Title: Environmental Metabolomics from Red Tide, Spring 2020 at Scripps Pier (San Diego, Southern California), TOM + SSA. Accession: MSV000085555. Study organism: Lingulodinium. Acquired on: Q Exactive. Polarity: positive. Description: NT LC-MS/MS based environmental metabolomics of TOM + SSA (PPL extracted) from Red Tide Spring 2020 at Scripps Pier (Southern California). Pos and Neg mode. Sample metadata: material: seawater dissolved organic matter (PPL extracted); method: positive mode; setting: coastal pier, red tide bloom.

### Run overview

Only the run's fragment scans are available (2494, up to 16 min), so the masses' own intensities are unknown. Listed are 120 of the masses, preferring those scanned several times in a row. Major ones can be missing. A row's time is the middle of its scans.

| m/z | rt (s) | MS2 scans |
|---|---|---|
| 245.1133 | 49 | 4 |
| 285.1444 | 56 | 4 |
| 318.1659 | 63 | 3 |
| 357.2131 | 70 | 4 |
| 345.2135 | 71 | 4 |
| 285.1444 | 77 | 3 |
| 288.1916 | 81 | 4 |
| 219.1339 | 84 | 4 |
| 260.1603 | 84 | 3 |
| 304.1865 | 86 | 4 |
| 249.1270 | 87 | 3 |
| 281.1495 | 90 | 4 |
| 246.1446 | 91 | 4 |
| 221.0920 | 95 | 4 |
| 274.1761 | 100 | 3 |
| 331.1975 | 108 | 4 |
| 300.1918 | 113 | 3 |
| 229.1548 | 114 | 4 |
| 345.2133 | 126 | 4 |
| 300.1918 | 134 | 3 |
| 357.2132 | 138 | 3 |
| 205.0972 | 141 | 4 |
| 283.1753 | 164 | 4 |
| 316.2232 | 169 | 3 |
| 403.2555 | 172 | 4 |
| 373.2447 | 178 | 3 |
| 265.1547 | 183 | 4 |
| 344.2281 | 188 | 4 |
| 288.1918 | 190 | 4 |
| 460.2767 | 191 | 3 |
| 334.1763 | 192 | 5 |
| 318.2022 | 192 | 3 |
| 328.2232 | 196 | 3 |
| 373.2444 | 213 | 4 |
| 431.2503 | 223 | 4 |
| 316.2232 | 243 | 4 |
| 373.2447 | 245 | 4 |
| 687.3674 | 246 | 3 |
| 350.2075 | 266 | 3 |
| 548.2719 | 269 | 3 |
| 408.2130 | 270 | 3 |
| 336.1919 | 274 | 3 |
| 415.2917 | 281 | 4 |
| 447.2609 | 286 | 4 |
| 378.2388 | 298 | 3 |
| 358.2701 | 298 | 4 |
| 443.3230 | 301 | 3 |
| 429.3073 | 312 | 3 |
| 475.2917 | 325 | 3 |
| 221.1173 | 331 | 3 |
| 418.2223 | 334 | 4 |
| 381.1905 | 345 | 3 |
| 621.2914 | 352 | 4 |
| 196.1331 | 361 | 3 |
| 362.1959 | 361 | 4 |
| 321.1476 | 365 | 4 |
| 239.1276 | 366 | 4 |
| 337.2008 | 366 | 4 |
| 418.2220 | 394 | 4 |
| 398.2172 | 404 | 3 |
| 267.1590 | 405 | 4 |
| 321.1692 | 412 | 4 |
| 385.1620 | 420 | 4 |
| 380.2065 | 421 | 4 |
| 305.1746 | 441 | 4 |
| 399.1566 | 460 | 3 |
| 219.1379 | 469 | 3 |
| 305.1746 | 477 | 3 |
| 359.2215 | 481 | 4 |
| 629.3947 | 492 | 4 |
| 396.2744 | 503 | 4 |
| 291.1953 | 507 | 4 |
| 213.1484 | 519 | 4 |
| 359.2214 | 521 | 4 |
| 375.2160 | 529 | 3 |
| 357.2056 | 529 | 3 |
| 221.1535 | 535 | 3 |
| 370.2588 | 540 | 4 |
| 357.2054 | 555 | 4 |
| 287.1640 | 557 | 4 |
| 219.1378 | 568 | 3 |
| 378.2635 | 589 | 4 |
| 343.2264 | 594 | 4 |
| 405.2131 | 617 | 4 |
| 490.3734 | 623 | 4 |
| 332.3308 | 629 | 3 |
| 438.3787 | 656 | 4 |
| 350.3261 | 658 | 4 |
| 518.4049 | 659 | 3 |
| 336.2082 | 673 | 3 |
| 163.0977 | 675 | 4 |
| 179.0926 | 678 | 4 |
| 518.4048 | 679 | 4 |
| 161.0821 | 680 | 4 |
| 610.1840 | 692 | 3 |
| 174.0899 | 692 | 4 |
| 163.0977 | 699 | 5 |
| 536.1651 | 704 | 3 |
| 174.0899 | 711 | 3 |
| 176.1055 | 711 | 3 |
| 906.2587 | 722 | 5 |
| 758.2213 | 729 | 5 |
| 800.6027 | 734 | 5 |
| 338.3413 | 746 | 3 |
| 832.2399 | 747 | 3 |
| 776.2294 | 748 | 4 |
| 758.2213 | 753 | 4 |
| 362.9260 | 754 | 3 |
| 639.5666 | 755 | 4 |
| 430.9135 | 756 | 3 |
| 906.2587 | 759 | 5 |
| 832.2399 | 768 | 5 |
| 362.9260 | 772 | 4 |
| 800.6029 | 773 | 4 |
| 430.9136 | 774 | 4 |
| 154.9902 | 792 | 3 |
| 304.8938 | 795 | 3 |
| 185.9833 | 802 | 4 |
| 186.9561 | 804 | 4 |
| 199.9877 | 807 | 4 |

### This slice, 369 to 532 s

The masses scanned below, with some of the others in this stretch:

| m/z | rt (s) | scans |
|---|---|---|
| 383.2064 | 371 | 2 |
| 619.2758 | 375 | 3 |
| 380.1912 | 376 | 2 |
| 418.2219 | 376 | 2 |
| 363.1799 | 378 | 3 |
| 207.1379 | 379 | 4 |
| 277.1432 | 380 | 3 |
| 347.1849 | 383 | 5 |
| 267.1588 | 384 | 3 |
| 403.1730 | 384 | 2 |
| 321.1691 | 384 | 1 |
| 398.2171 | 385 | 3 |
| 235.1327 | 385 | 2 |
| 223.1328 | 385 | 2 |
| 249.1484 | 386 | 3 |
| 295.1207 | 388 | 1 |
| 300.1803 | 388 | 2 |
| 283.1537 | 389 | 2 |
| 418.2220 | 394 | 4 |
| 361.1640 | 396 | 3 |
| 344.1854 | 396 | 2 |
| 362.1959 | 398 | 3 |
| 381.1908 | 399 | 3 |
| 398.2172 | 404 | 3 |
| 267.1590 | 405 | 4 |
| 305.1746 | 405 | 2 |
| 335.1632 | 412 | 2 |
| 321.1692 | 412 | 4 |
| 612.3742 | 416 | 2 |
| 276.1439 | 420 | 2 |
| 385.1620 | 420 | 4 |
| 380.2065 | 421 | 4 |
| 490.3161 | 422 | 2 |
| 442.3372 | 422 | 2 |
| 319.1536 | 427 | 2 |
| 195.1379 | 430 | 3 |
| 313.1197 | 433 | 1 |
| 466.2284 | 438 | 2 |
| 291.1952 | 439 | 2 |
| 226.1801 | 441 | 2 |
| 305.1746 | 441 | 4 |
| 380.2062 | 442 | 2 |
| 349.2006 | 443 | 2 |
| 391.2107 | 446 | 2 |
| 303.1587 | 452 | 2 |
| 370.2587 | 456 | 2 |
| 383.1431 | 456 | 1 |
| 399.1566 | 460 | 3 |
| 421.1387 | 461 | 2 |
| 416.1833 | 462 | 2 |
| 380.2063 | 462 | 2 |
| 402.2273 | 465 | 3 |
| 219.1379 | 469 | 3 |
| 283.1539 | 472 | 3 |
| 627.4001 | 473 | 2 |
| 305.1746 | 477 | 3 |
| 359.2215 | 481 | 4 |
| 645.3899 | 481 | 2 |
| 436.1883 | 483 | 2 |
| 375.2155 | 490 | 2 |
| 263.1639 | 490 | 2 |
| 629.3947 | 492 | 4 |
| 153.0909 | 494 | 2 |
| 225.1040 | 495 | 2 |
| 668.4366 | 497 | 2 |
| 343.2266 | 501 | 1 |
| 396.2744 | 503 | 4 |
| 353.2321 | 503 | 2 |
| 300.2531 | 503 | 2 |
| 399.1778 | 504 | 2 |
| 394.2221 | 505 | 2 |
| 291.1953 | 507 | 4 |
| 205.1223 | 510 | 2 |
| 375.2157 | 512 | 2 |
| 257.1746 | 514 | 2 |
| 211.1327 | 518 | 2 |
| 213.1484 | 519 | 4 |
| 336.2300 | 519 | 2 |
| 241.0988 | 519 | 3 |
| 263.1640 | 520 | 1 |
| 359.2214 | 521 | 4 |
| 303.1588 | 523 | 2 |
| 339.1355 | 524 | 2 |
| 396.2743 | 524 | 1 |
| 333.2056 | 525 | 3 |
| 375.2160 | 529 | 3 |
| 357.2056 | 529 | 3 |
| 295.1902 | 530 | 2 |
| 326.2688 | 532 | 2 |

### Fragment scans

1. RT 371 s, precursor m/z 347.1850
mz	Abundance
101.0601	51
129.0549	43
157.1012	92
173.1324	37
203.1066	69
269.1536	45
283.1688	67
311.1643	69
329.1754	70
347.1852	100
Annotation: The ion is C20H27O5+.
Annotated peaks: 101.0601 C5H9O2+; 129.0549 C6H9O3+; 157.1012 C12H13+; 173.1324 C13H17+; 203.1066 C13H15O2+; 269.1536 C18H21O2+; 283.1688 C19H23O2+; 311.1643 C20H23O3+; 329.1754 C20H25O4+; 347.1852 C20H27O5+ (precursor)

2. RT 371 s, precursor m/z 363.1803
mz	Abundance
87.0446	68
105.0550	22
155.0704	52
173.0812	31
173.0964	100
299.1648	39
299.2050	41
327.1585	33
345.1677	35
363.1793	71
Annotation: The ion is C20H27O6+.
Annotated peaks: 87.0446 C4H7O2+; 105.0550 C4H9O3+; 155.0704 C8H11O3+; 173.0812 C8H13O4+; 173.0964 C12H13O+; 299.1648 C19H23O3+; 327.1585 C20H23O4+; 363.1793 C20H27O6+ (precursor)

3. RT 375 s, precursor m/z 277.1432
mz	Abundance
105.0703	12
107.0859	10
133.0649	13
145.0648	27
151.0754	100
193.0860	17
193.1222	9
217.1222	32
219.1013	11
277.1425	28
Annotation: The ion is C16H21O4+.
Annotated peaks: 105.0703 C8H9+; 107.0859 C8H11+; 133.0649 C9H9O+; 145.0648 C10H9O+; 151.0754 C9H11O2+; 193.0860 C11H13O3+; 193.1222 C12H17O2+; 217.1222 C14H17O2+; 219.1013 C13H15O3+; 277.1425 C16H21O4+ (precursor)

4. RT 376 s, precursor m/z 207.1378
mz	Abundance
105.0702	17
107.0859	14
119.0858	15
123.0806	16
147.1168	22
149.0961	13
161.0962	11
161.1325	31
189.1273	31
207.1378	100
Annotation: The ion is C13H19O2+.
Annotated peaks: 105.0702 C8H9+; 107.0859 C8H11+; 119.0858 C9H11+; 123.0806 C8H11O+; 147.1168 C11H15+; 149.0961 C10H13O+; 161.0962 C11H13O+; 161.1325 C12H17+; 189.1273 C13H17O+; 207.1378 C13H19O2+ (precursor)

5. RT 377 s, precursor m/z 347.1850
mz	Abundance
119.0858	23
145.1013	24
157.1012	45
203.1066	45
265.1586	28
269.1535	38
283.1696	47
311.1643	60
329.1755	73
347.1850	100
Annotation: The ion is C20H27O5+.
Annotated peaks: 119.0858 C9H11+; 145.1013 C11H13+; 157.1012 C12H13+; 203.1066 C13H15O2+; 265.1586 C19H21O+; 269.1535 C18H21O2+; 283.1696 C19H23O2+; 311.1643 C20H23O3+; 329.1755 C20H25O4+; 347.1850 C20H27O5+ (precursor)

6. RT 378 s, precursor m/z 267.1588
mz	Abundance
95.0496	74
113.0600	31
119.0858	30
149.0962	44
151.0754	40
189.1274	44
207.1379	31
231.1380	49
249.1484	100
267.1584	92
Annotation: The ion is C15H23O4+.
Annotated peaks: 95.0496 C6H7O+; 113.0600 C6H9O2+; 119.0858 C9H11+; 149.0962 C10H13O+; 151.0754 C9H11O2+; 189.1274 C13H17O+; 207.1379 C13H19O2+; 231.1380 C15H19O2+; 249.1484 C15H21O3+; 267.1584 C15H23O4+ (precursor)

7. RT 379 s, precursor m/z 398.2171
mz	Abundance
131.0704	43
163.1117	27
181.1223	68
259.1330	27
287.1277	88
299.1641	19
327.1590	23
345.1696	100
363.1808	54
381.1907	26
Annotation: Likely formula C20H28O7 ([M+NH4]+, ion C20H32NO7+).
Annotated peaks: 131.0704 C6H11O3+; 163.1117 C11H15O+; 181.1223 C11H17O2+; 287.1277 C17H19O4+; 299.1641 C19H23O3+; 327.1590 C20H23O4+; 345.1696 C20H25O5+; 363.1808 C20H27O6+; 381.1907 C20H29O7+

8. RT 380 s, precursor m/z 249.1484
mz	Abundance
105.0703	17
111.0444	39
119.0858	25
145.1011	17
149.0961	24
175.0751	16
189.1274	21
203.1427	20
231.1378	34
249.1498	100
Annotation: The ion is C15H21O3+.
Annotated peaks: 105.0703 C8H9+; 111.0444 C6H7O2+; 119.0858 C9H11+; 145.1011 C11H13+; 149.0961 C10H13O+; 175.0751 C11H11O2+; 189.1274 C13H17O+; 203.1427 C14H19O+; 231.1378 C15H19O2+; 249.1498 C15H21O3+ (precursor)

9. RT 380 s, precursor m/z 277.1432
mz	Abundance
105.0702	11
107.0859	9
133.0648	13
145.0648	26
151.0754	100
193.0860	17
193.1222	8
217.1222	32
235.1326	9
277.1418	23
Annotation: The ion is C16H21O4+.
Annotated peaks: 105.0702 C8H9+; 107.0859 C8H11+; 133.0648 C9H9O+; 145.0648 C10H9O+; 151.0754 C9H11O2+; 193.0860 C11H13O3+; 193.1222 C12H17O2+; 217.1222 C14H17O2+; 235.1326 C14H19O3+; 277.1418 C16H21O4+ (precursor)

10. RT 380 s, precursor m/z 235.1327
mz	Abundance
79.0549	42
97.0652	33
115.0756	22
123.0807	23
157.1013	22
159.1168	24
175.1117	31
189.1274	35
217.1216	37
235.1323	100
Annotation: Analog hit: artemisinin | CC1CCC2C(C)C(=O)OC3OC4(C)CCC1C32OO4 | [M+H-H2O]+ | delta -30.0106 | -CH2O. That gives C14H19O3+. The link is tentative.
Annotated peaks: 79.0549 C6H7+; 97.0652 C6H9O+; 123.0807 C8H11O+; 157.1013 C12H13+; 159.1168 C12H15+; 175.1117 C12H15O+; 189.1274 C13H17O+; 217.1216 C14H17O2+; 235.1323 C14H19O3+ (precursor)

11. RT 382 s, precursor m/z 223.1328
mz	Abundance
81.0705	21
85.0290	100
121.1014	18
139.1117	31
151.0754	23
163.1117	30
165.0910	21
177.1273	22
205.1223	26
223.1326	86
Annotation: The ion is C13H19O3+.
Annotated peaks: 81.0705 C6H9+; 85.0290 C4H5O2+; 121.1014 C9H13+; 139.1117 C9H15O+; 151.0754 C9H11O2+; 163.1117 C11H15O+; 165.0910 C10H13O2+; 177.1273 C12H17O+; 205.1223 C13H17O2+; 223.1326 C13H19O3+ (precursor)

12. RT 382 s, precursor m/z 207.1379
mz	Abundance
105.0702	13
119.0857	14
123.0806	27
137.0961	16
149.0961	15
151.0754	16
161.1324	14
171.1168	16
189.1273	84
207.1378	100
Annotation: The ion is C13H19O2+.
Annotated peaks: 105.0702 C8H9+; 119.0857 C9H11+; 123.0806 C8H11O+; 137.0961 C9H13O+; 149.0961 C10H13O+; 151.0754 C9H11O2+; 161.1324 C12H17+; 171.1168 C13H15+; 189.1273 C13H17O+; 207.1378 C13H19O2+ (precursor)

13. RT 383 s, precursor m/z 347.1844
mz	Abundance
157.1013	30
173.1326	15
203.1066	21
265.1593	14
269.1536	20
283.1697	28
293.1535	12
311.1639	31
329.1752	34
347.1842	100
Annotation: The ion is C20H27O5+.
Annotated peaks: 157.1013 C12H13+; 173.1326 C13H17+; 203.1066 C13H15O2+; 265.1593 C19H21O+; 269.1536 C18H21O2+; 283.1697 C19H23O2+; 293.1535 C20H21O2+; 311.1639 C20H23O3+; 329.1752 C20H25O4+; 347.1842 C20H27O5+ (precursor)

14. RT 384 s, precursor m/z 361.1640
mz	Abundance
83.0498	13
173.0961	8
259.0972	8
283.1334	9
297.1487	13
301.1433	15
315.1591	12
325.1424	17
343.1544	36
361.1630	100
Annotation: The ion is C20H25O6+.
Annotated peaks: 83.0498 C5H7O+; 173.0961 C12H13O+; 259.0972 C15H15O4+; 283.1334 C18H19O3+; 297.1487 C19H21O3+; 301.1433 C18H21O4+; 315.1591 C19H23O4+; 343.1544 C20H23O5+; 361.1630 C20H25O6+ (precursor)

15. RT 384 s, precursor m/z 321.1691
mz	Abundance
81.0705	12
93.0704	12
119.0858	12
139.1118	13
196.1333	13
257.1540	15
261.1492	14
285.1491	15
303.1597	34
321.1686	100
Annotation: The ion is C18H25O5+.
Annotated peaks: 81.0705 C6H9+; 93.0704 C7H9+; 119.0858 C9H11+; 139.1118 C9H15O+; 257.1540 C17H21O2+; 261.1492 C16H21O3+; 285.1491 C18H21O3+; 303.1597 C18H23O4+; 321.1686 C18H25O5+ (precursor)

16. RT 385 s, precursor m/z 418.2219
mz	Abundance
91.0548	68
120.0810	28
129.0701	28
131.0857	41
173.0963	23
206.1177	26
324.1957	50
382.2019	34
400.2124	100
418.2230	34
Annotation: The ion is C23H32NO6+.
Annotated peaks: 91.0548 C7H7+; 120.0810 C8H10N+; 129.0701 C10H9+; 131.0857 C10H11+; 173.0963 C12H13O+; 206.1177 C12H16NO2+; 324.1957 C21H26NO2+; 382.2019 C23H28NO4+; 400.2124 C23H30NO5+; 418.2230 C23H32NO6+ (precursor)

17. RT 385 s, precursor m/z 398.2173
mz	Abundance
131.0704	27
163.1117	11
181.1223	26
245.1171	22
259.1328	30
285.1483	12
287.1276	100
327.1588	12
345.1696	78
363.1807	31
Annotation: Likely formula C20H28O7 ([M+NH4]+, ion C20H32NO7+).
Annotated peaks: 131.0704 C6H11O3+; 163.1117 C11H15O+; 181.1223 C11H17O2+; 285.1483 C18H21O3+; 287.1276 C17H19O4+; 327.1588 C20H23O4+; 345.1696 C20H25O5+; 363.1807 C20H27O6+

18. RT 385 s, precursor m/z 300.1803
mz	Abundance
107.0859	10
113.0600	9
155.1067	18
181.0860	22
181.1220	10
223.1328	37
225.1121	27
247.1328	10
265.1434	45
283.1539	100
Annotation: Likely formula C15H22O5 ([M+NH4]+, ion C15H26NO5+).
Annotated peaks: 107.0859 C8H11+; 113.0600 C6H9O2+; 155.1067 C9H15O2+; 181.0860 C10H13O3+; 181.1220 C11H17O2+; 223.1328 C13H19O3+; 225.1121 C12H17O4+; 247.1328 C15H19O3+; 265.1434 C15H21O4+; 283.1539 C15H23O5+

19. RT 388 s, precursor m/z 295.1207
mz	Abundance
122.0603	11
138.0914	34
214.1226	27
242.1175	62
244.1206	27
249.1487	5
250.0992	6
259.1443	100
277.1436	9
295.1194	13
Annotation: Tentative composition C15H20ClN2O2+.
Annotated peaks: 122.0603 C7H8NO+; 138.0914 C8H12NO+; 214.1226 C14H16NO+; 242.1175 C12H19ClN2O+•; 250.0992 C14H17ClNO+; 259.1443 C15H19N2O2+; 295.1194 C15H20ClN2O2+ (precursor)

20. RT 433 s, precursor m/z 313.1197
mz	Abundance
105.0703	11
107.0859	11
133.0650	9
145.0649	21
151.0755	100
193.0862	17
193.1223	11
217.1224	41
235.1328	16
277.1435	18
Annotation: Tentative composition C16H22ClO4+.
Annotated peaks: 105.0703 C8H9+; 107.0859 C8H11+; 133.0650 C9H9O+; 145.0649 C10H9O+; 151.0755 C9H11O2+; 193.0862 C11H13O3+; 193.1223 C12H17O2+; 217.1224 C14H17O2+; 235.1328 C14H19O3+; 277.1435 C16H21O4+

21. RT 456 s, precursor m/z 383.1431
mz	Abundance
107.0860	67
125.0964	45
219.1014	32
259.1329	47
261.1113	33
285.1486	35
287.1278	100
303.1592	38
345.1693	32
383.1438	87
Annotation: Small ions: 125.0964 C8H13O+, 107.0860 C8H11+.

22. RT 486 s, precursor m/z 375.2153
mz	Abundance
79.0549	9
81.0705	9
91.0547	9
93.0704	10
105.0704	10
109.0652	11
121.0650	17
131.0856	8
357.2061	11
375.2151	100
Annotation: The ion is C22H31O5+.
Annotated peaks: 79.0549 C6H7+; 81.0705 C6H9+; 91.0547 C7H7+; 93.0704 C7H9+; 105.0704 C8H9+; 109.0652 C7H9O+; 121.0650 C8H9O+; 131.0856 C10H11+; 357.2061 C22H29O4+; 375.2151 C22H31O5+ (precursor)

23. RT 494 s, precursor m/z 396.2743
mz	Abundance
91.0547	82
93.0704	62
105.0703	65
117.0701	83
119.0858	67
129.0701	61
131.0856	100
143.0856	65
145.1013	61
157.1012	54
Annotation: The ion is C22H38NO5+.
Annotated peaks: 91.0547 C7H7+; 93.0704 C7H9+; 105.0703 C8H9+; 117.0701 C9H9+; 119.0858 C9H11+; 129.0701 C10H9+; 131.0856 C10H11+; 143.0856 C11H11+; 145.1013 C11H13+; 157.1012 C12H13+

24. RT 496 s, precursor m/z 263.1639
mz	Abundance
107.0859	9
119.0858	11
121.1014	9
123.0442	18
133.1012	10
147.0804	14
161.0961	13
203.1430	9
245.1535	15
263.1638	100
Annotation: The ion is C16H23O3+.
Annotated peaks: 107.0859 C8H11+; 119.0858 C9H11+; 121.1014 C9H13+; 123.0442 C7H7O2+; 133.1012 C10H13+; 147.0804 C10H11O+; 161.0961 C11H13O+; 203.1430 C14H19O+; 245.1535 C16H21O2+; 263.1638 C16H23O3+ (precursor)

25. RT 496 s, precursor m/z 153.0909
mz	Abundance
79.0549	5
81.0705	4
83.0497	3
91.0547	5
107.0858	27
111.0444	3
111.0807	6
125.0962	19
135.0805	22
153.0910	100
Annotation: The ion is C9H13O2+.
Annotated peaks: 79.0549 C6H7+; 81.0705 C6H9+; 83.0497 C5H7O+; 91.0547 C7H7+; 107.0858 C8H11+; 111.0444 C6H7O2+; 111.0807 C7H11O+; 125.0962 C8H13O+; 135.0805 C9H11O+; 153.0910 C9H13O2+ (precursor)

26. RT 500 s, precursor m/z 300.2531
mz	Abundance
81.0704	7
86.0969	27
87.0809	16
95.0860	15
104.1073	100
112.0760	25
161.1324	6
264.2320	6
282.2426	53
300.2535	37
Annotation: Likely formula C17H33NO3 ([M+H]+, ion C17H34NO3+).
Annotated peaks: 81.0704 C6H9+; 86.0969 C5H12N+; 87.0809 C5H11O+; 95.0860 C7H11+; 104.1073 C5H14NO+; 112.0760 C6H10NO+; 161.1324 C12H17+; 264.2320 C17H30NO+; 282.2426 C17H32NO2+; 300.2535 C17H34NO3+ (precursor)

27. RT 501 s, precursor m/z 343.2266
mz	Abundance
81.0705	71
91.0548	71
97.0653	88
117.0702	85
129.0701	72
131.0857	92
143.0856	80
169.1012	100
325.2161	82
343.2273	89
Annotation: The ion is C22H31O3+.
Annotated peaks: 81.0705 C6H9+; 91.0548 C7H7+; 97.0653 C6H9O+; 117.0702 C9H9+; 129.0701 C10H9+; 131.0857 C10H11+; 143.0856 C11H11+; 169.1012 C13H13+; 325.2161 C22H29O2+; 343.2273 C22H31O3+ (precursor)

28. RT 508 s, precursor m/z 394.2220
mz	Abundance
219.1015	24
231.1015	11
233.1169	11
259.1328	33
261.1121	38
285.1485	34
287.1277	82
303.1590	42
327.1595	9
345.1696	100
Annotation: Likely formula C21H28O6 ([M+NH4]+, ion C21H32NO6+).
Annotated peaks: 219.1015 C13H15O3+; 231.1015 C14H15O3+; 233.1169 C14H17O3+; 259.1328 C16H19O3+; 261.1121 C15H17O4+; 285.1485 C18H21O3+; 303.1590 C18H23O4+; 327.1595 C20H23O4+; 345.1696 C20H25O5+

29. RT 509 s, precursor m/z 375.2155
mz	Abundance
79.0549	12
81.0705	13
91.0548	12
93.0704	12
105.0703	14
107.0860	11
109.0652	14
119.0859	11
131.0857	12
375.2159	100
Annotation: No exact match. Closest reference: Bufarenogin, CC12CCC(O)CC1CCC1C2C(=O)C(O)C2(C)C(c3ccc(=O)oc3)CCC12O ([M+H]+ 417.2272), shifted by -42.0106 (-C2H2O). So [M+H]+ of C22H30O5. The formula is firmer than the structure.
Annotated peaks: 79.0549 C6H7+; 81.0705 C6H9+; 91.0548 C7H7+; 93.0704 C7H9+; 105.0703 C8H9+; 107.0860 C8H11+; 109.0652 C7H9O+; 119.0859 C9H11+; 131.0857 C10H11+; 375.2159 C22H31O5+ (precursor)

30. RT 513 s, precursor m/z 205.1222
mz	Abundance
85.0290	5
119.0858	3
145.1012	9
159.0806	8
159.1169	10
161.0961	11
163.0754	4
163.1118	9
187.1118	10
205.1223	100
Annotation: The ion is C13H17O2+.
Annotated peaks: 85.0290 C4H5O2+; 119.0858 C9H11+; 145.1012 C11H13+; 159.0806 C11H11O+; 159.1169 C12H15+; 161.0961 C11H13O+; 163.0754 C10H11O2+; 163.1118 C11H15O+; 187.1118 C13H15O+; 205.1223 C13H17O2+ (precursor)

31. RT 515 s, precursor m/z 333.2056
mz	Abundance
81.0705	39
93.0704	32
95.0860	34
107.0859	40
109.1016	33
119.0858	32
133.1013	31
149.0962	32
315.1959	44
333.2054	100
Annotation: The ion is C20H29O4+.
Annotated peaks: 81.0705 C6H9+; 93.0704 C7H9+; 95.0860 C7H11+; 107.0859 C8H11+; 109.1016 C8H13+; 119.0858 C9H11+; 133.1013 C10H13+; 149.0962 C10H13O+; 315.1959 C20H27O3+; 333.2054 C20H29O4+ (precursor)

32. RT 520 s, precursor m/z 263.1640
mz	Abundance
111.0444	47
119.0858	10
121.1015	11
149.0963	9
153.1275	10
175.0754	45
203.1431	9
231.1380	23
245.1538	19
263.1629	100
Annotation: The ion is C16H23O3+.
Annotated peaks: 111.0444 C6H7O2+; 119.0858 C9H11+; 121.1015 C9H13+; 149.0963 C10H13O+; 153.1275 C10H17O+; 175.0754 C11H11O2+; 203.1431 C14H19O+; 231.1380 C15H19O2+; 245.1538 C16H21O2+; 263.1629 C16H23O3+ (precursor)

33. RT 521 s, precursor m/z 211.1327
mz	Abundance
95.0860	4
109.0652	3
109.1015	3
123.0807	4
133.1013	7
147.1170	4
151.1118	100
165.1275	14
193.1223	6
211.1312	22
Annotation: Likely formula C12H18O3 ([M+H]+, ion C12H19O3+).
Structure candidates for C12H18O3 [M+H]+, most likely first: Jasmonic acid, CCC=CCC1C(=O)CCC1CC(=O)O (21%); CCCc1oc(CCC(=O)O)c(C)c1C (in silico) (9%); none of these (70%)
Annotated peaks: 123.0807 C8H11O+; 133.1013 C10H13+; 147.1170 C11H15+; 151.1118 C10H15O+; 165.1275 C11H17O+; 193.1223 C12H17O2+; 211.1312 C12H19O3+ (precursor)

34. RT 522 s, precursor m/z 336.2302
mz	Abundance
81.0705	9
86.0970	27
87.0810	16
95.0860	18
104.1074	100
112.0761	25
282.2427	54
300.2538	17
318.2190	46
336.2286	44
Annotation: Losses from the precursor: H2O to 318.2190, HCl to 300.2538. Small ions: 112.0761 C6H10NO+, 104.1074 C5H14NO+, 95.0860 C7H11+, 87.0810 C5H11O+, 86.0970 C5H12N+, 81.0705 C6H9+. Often a marker: 104.1074 (choline), 86.0970 (leucine or isoleucine immonium); isomers are possible.

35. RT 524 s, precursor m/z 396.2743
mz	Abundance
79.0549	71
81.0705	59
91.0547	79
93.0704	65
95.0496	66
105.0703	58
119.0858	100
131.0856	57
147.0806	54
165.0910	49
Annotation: The ion is C22H38NO5+.
Annotated peaks: 79.0549 C6H7+; 81.0705 C6H9+; 91.0547 C7H7+; 93.0704 C7H9+; 95.0496 C6H7O+; 105.0703 C8H9+; 119.0858 C9H11+; 131.0856 C10H11+; 147.0806 C10H11O+; 165.0910 C10H13O2+

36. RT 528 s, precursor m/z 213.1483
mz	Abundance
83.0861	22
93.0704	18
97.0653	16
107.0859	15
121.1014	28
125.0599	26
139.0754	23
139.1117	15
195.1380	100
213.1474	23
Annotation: Level 3: related to the [M+H-H2O]+ ion of 3-hydroxylauric acid, CCCCCCCCCC(O)CC(=O)O, with +O -H2 (+13.9793 Da). Ion formula C12H21O3+. The formula is firmer than the structure.
Annotated peaks: 83.0861 C6H11+; 93.0704 C7H9+; 97.0653 C6H9O+; 107.0859 C8H11+; 121.1014 C9H13+; 125.0599 C7H9O2+; 139.0754 C8H11O2+; 139.1117 C9H15O+; 195.1380 C12H19O2+; 213.1474 C12H21O3+ (precursor)

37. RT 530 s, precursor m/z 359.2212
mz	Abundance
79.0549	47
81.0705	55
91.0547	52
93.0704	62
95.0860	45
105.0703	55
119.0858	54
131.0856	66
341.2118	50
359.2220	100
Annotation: Likely formula C22H30O4 ([M+H]+, ion C22H31O4+).
Structure candidates for C22H30O4 [M+H]+, most likely first: Canrenoic acid, CC12CCC(=O)C=C1C=CC1C2CCC2(C)C1CCC2(O)CCC(=O)O (24%); 13-epi-13-J4-NeuroP, CCC1C(=O)C=CC1C=CC(O)CC=CCC=CCC=CCCC(=O)O (4%); none of these (72%)
Annotated peaks: 79.0549 C6H7+; 81.0705 C6H9+; 91.0547 C7H7+; 93.0704 C7H9+; 95.0860 C7H11+; 105.0703 C8H9+; 119.0858 C9H11+; 131.0856 C10H11+; 341.2118 C22H29O3+; 359.2220 C22H31O4+ (precursor)

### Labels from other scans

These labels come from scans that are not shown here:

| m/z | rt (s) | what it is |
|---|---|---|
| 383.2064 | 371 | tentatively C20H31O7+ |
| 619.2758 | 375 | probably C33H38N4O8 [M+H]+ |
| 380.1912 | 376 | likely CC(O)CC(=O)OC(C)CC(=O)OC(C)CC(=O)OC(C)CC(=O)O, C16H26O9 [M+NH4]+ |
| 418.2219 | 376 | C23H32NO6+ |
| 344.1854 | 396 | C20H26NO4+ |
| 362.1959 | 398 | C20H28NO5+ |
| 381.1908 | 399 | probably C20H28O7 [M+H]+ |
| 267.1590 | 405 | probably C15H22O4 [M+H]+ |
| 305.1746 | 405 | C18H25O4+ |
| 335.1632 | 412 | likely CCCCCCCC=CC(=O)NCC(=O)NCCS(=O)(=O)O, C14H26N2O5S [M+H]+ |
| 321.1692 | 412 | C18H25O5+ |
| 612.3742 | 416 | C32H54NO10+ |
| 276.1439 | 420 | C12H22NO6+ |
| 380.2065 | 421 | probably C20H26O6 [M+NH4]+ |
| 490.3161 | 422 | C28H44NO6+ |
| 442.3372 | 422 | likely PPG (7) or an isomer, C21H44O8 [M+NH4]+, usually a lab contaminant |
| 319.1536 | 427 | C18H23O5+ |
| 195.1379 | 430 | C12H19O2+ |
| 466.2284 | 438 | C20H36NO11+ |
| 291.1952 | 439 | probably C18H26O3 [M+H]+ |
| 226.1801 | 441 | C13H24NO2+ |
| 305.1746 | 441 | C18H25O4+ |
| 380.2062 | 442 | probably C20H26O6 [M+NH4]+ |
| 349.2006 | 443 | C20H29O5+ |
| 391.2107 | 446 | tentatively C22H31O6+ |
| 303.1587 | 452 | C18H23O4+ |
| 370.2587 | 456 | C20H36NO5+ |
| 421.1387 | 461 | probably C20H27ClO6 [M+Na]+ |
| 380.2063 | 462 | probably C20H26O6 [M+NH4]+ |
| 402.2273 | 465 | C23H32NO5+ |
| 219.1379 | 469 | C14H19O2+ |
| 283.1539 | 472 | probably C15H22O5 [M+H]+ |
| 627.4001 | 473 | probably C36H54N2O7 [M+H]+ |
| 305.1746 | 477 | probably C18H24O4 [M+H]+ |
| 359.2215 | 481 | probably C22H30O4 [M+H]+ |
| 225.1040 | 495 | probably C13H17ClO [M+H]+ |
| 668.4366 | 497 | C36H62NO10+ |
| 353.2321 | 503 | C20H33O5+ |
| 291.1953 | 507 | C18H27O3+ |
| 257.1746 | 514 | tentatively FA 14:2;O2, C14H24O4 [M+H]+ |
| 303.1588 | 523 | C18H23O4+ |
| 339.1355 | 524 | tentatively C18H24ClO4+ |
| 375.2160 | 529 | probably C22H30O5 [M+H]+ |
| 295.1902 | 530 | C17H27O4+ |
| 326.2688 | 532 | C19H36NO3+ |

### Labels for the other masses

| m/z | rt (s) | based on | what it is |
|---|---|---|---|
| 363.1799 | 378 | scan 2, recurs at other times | C20H27O6+ (perhaps background, or a peak's tail) |
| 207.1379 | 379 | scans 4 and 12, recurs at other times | C13H19O2+ (perhaps background, or a peak's tail) |
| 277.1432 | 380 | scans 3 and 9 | C16H21O4+ |
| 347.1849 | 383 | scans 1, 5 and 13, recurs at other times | C20H27O5+ (perhaps background, or a peak's tail) |
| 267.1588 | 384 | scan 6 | C15H23O4+ |
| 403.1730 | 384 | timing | probably [M+Na]+ of the molecule that gives 398.2171 (C20H28O7) |
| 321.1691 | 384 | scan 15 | C18H25O5+ |
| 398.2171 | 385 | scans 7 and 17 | probably C20H28O7 [M+NH4]+ |
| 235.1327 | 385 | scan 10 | C14H19O3+ |
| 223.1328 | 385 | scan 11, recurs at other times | C13H19O3+ (perhaps background, or a peak's tail) |
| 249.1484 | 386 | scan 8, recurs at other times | C15H21O3+ (perhaps background, or a peak's tail) |
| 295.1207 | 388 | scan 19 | tentatively C15H20ClN2O2+ |
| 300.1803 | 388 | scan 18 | probably C15H22O5 [M+NH4]+ |
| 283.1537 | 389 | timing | probably [M+H]+ of the molecule that gives 300.1803 (C15H22O5) |
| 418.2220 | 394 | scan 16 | C23H32NO6+ |
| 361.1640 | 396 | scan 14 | C20H25O6+ |
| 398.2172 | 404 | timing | probably [M+NH4]+ of the molecule that gives 381.1908 (C20H28O7) |
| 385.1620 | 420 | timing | probably [M+Na]+ of the molecule that gives 380.2065 (C20H26O6) |
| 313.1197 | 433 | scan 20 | tentatively C16H22ClO4+ |
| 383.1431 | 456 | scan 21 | unassigned |
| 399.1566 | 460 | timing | probably [M+H]+ of the molecule that gives 421.1387 (C20H27ClO6) |
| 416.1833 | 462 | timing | probably [M+NH4]+ of the molecule that gives 421.1387 (C20H27ClO6) |
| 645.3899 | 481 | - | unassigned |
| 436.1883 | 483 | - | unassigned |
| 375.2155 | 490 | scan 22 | C22H31O5+ |
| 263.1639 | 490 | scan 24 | C16H23O3+ |
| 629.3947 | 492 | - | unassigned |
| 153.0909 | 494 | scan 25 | C9H13O2+ |
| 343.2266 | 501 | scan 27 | C22H31O3+ |
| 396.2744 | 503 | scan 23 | C22H38NO5+ |
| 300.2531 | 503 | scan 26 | probably C17H33NO3 [M+H]+ |
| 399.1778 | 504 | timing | probably [M+Na]+ of the molecule that gives 394.2221 (C21H28O6) |
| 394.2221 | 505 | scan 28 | probably C21H28O6 [M+NH4]+ |
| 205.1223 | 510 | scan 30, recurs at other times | C13H17O2+ (perhaps background, or a peak's tail) |
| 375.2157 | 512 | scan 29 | probably C22H30O5 [M+H]+ |
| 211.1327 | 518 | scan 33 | probably C12H18O3 [M+H]+ |
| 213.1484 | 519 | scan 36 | C12H21O3+ |
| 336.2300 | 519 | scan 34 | unassigned |
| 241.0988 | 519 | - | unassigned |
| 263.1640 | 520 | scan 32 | C16H23O3+ |
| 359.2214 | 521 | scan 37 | probably C22H30O4 [M+H]+ |
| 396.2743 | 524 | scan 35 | C22H38NO5+ |
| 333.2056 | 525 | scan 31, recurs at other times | C20H29O4+ (perhaps background, or a peak's tail) |
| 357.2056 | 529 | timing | probably [M+H-H2O]+ of the molecule that gives 375.2160 (C22H30O5) |

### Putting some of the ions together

- At 385 s, 2 masses probably come from one molecule, C20H28O7: 398.2171 [M+NH4]+ and 403.1730 [M+Na]+.
- At 388 s, 2 masses probably come from one molecule, C15H22O5: 300.1803 [M+NH4]+ and 283.1537 [M+H]+.
- At 399 s, 2 masses probably come from one molecule, C20H28O7: 381.1908 [M+H]+ and 398.2172 [M+NH4]+.
- At 421 s, 2 masses probably come from one molecule, C20H26O6: 380.2065 [M+NH4]+ and 385.1620 [M+Na]+.
- At 461 s, 3 masses probably come from one molecule, C20H27ClO6: 421.1387 [M+Na]+, 399.1566 [M+H]+ and 416.1833 [M+NH4]+.
- At 505 s, 2 masses probably come from one molecule, C21H28O6: 394.2221 [M+NH4]+ and 399.1778 [M+Na]+.
- At 529 s, 2 masses probably come from one molecule, C22H30O5: 375.2160 [M+H]+ and 357.2056 [M+H-H2O]+.